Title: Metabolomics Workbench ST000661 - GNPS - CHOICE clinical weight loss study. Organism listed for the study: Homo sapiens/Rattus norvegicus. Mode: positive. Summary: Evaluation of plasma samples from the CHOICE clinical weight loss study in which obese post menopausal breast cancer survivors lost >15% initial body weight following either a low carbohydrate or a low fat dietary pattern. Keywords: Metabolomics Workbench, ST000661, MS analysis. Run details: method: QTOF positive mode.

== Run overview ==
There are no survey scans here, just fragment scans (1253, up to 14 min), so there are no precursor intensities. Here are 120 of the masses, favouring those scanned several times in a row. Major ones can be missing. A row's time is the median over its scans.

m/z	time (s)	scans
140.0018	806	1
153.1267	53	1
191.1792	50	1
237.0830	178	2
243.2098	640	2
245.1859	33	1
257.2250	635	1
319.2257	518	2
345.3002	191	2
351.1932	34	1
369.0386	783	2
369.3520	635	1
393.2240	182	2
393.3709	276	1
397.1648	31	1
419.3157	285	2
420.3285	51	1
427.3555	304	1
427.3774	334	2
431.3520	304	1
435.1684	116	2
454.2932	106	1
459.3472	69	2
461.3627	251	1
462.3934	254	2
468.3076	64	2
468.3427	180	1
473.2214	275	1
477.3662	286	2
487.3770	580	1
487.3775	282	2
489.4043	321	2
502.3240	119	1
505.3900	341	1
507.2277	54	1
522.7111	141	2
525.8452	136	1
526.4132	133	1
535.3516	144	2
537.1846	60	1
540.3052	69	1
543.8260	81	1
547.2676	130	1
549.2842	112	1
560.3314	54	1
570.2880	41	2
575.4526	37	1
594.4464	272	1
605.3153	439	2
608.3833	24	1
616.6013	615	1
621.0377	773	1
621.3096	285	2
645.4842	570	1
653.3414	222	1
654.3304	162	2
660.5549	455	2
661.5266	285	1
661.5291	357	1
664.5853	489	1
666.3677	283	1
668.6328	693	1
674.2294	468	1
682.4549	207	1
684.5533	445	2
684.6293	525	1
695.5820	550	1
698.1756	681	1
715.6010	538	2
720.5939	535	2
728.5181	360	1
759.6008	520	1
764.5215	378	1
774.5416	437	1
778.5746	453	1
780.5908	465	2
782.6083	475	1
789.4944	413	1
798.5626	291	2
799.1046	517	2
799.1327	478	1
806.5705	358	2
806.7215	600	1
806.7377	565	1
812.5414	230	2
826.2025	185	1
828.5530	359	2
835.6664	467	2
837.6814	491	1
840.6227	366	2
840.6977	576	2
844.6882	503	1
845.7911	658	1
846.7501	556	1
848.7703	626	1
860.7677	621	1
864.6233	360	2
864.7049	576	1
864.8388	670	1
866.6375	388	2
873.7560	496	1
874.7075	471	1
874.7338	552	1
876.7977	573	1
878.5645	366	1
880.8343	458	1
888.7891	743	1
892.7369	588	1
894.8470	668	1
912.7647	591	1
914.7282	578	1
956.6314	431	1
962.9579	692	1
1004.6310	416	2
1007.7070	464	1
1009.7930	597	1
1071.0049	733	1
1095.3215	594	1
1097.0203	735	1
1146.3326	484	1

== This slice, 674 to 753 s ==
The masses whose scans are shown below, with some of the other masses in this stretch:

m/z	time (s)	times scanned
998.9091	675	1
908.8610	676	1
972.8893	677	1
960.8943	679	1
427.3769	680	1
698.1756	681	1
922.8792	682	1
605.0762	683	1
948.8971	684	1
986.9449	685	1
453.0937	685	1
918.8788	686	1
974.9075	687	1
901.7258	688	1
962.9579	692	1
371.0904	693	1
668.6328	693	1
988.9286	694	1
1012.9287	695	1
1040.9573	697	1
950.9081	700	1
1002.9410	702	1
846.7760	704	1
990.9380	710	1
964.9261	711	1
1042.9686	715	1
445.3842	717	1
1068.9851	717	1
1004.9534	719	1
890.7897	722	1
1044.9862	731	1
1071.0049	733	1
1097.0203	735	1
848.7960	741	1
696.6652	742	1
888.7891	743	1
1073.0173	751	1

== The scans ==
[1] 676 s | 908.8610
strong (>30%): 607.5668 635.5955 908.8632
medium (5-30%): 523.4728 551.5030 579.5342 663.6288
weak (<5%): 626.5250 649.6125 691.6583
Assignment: Lipid: TG 54:0 (C57H110O6, [M+NH4]+).

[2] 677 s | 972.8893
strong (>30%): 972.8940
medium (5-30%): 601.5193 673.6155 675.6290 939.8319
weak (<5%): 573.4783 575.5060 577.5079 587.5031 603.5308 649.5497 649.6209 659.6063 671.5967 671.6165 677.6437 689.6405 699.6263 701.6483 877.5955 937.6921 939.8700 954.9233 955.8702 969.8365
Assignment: Assigned ions: 699.6263 C46H83O4+, 675.6290 C44H83O4+, 673.6155 C44H81O4+, 601.5193 C39H69O4+. Lipid: TG 59:3 (C62H114O6, [M+NH4]+).

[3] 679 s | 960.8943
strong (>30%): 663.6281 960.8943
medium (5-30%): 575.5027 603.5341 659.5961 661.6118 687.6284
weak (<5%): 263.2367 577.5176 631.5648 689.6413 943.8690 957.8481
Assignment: Level 3: TG 58:2 | C61H114O6 | [M+NH4]+.

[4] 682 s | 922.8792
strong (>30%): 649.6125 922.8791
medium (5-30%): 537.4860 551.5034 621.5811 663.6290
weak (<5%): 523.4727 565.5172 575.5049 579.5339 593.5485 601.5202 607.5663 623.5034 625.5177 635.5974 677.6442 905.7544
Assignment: Fragment formulas: 649.6125 C42H81O4+, 621.5811 C40H77O4+, 551.5034 C35H67O4+. [M+NH4]+ of TG 55:0, C58H112O6 (rule-based lipid annotation).

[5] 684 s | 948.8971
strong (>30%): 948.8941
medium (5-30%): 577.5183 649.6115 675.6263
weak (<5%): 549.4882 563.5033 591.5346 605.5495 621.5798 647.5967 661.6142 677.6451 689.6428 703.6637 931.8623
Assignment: Fragment formulas: 675.6263 C44H83O4+, 649.6115 C42H81O4+, 647.5967 C42H79O4+, 577.5183 C37H69O4+. [M+NH4]+ of TG 57:1, C60H114O6 (rule-based lipid annotation).

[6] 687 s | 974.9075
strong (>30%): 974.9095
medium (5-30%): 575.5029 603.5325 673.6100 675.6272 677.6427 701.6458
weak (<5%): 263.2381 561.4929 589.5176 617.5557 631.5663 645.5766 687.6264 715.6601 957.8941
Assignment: Assigned product ions: 677.6427 C44H85O4+, 603.5325 C39H71O4+. triacylglycerol; TG 59:2; C62H116O6; [M+NH4]+. Sum composition; the individual chains are not resolved.

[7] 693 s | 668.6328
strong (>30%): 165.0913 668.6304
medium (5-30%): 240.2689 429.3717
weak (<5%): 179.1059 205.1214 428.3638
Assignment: Assigned ions: 429.3717 C29H49O2+, 240.2689 C16H34N+, 205.1214 C13H17O2+, 165.0913 C10H13O2+. Tentative composition C45H82NO2+.

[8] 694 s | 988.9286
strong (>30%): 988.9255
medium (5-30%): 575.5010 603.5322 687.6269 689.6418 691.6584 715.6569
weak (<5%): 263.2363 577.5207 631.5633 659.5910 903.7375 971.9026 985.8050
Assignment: Peaks explained: 691.6584 C45H87O4+, 689.6418 C45H85O4+, 687.6269 C45H83O4+, 603.5322 C39H71O4+. [M+NH4]+ of TG 60:2, C63H118O6 (rule-based lipid annotation).

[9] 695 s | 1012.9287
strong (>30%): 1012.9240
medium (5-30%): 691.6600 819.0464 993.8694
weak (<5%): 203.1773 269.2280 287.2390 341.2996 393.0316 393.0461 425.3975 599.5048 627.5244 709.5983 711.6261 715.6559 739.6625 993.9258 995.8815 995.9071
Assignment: Level 3: TG 62:4 | C65H118O6 | [M+NH4]+.

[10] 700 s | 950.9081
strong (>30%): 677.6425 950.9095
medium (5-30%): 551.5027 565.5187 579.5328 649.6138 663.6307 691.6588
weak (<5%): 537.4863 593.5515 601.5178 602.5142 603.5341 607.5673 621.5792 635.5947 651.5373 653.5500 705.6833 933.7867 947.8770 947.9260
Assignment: Peaks explained: 677.6425 C44H85O4+, 649.6138 C42H81O4+, 579.5328 C37H71O4+, 551.5027 C35H67O4+. [M+NH4]+ of TG 57:0, C60H116O6 (rule-based lipid annotation).

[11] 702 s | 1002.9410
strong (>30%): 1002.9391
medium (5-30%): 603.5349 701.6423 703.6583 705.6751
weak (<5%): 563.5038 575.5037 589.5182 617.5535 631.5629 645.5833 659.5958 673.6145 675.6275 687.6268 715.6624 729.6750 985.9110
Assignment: Fragments: 729.6750 C48H89O4+, 705.6751 C46H89O4+, 703.6583 C46H87O4+, 701.6423 C46H85O4+, 631.5629 C41H75O4+, 603.5349 C39H71O4+. triacylglycerol; TG 61:2; C64H120O6; [M+NH4]+.

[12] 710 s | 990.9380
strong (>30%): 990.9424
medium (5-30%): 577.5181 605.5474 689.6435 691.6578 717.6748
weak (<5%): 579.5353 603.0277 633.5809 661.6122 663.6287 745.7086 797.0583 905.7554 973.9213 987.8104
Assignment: Fragments: 717.6748 C47H89O4+, 691.6578 C45H87O4+, 689.6435 C45H85O4+, 663.6287 C43H83O4+, 605.5474 C39H73O4+, 577.5181 C37H69O4+. Lipid: TG 60:1 (C63H120O6, [M+NH4]+). Only the total of carbons and double bonds is known.

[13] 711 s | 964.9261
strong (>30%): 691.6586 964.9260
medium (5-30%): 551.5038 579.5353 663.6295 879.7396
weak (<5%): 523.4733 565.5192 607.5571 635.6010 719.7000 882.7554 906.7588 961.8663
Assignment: Peaks explained: 691.6586 C45H87O4+, 663.6295 C43H83O4+, 579.5353 C37H71O4+. [M+NH4]+ of TG 58:0, C61H118O6 (rule-based lipid annotation).

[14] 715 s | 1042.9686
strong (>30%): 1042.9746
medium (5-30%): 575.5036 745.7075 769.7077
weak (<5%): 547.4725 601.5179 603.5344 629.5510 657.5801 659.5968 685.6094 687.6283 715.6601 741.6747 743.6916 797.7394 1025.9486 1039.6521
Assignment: Fragment formulas: 769.7077 C51H93O4+, 745.7075 C49H93O4+, 575.5036 C37H67O4+. Tentative composition C67H128NO6+.

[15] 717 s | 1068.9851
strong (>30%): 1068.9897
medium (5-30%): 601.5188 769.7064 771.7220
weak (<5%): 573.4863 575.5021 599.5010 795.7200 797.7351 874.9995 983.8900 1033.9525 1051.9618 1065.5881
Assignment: Peaks explained: 771.7220 C51H95O4+, 769.7064 C51H93O4+. Likely formula C69H126O6 ([M+NH4]+, ion C69H130NO6+). Class: Glycerolipids.

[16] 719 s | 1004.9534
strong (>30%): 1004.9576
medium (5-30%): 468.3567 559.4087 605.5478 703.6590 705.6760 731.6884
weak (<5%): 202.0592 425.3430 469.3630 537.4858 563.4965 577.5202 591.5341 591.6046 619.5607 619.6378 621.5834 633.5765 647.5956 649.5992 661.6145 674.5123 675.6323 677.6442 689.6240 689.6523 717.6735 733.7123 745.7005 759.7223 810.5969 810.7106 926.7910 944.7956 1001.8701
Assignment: Assigned ions: 731.6884 C48H91O4+, 717.6735 C47H89O4+, 705.6760 C46H89O4+, 703.6590 C46H87O4+, 605.5478 C39H73O4+, 577.5202 C37H69O4+. Level 3: TG 61:1 | C64H122O6 | [M+NH4]+.

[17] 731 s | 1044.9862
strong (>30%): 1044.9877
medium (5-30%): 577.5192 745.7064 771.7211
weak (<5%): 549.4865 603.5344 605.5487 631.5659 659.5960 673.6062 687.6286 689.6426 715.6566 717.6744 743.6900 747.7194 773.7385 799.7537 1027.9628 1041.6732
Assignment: Fragments: 771.7211 C51H95O4+, 745.7064 C49H93O4+. Tentative composition C67H130NO6+.

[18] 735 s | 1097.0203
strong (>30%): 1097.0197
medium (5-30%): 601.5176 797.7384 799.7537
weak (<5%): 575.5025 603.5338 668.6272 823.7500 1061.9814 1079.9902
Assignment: Fragments: 1079.9902 C71H131O6+, 799.7537 C53H99O4+, 797.7384 C53H97O4+. Likely formula C71H130O6 ([M+NH4]+, ion C71H134NO6+). Class: Glycerolipids.

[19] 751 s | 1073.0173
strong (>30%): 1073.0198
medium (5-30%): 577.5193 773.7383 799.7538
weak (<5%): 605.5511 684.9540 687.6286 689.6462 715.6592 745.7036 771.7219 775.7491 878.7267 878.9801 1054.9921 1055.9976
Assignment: Peaks explained: 1055.9976 C69H131O6+, 799.7538 C53H99O4+, 773.7383 C51H97O4+, 771.7219 C51H95O4+, 687.6286 C45H83O4+, 605.5511 C39H73O4+. Tentative composition C69H134NO6+.

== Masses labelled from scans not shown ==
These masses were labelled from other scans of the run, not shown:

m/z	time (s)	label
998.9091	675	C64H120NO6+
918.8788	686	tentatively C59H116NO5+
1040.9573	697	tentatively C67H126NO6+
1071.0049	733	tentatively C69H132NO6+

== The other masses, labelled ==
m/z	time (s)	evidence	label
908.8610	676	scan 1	TG 54:0, C57H110O6 [M+NH4]+
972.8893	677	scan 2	TG 59:3, C62H114O6 [M+NH4]+
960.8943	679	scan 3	TG 58:2, C61H114O6 [M+NH4]+
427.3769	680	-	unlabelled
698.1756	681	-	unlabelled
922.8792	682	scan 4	TG 55:0, C58H112O6 [M+NH4]+
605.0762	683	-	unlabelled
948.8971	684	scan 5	TG 57:1, C60H114O6 [M+NH4]+
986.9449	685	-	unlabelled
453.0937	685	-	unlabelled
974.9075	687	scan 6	TG 59:2, C62H116O6 [M+NH4]+
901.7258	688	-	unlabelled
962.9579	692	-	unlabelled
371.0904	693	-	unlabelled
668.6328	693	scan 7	tentatively C45H82NO2+
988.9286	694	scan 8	TG 60:2, C63H118O6 [M+NH4]+
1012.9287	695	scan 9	TG 62:4, C65H118O6 [M+NH4]+
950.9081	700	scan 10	TG 57:0, C60H116O6 [M+NH4]+
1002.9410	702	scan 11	TG 61:2, C64H120O6 [M+NH4]+
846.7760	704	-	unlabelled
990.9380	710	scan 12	TG 60:1, C63H120O6 [M+NH4]+
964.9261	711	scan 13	TG 58:0, C61H118O6 [M+NH4]+
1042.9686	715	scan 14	tentatively C67H128NO6+
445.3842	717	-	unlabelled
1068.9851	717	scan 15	probably C69H126O6 [M+NH4]+
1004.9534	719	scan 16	TG 61:1, C64H122O6 [M+NH4]+
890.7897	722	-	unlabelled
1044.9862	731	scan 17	tentatively C67H130NO6+
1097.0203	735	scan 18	probably C71H130O6 [M+NH4]+
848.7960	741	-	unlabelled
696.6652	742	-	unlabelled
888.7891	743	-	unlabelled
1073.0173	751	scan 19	tentatively C69H134NO6+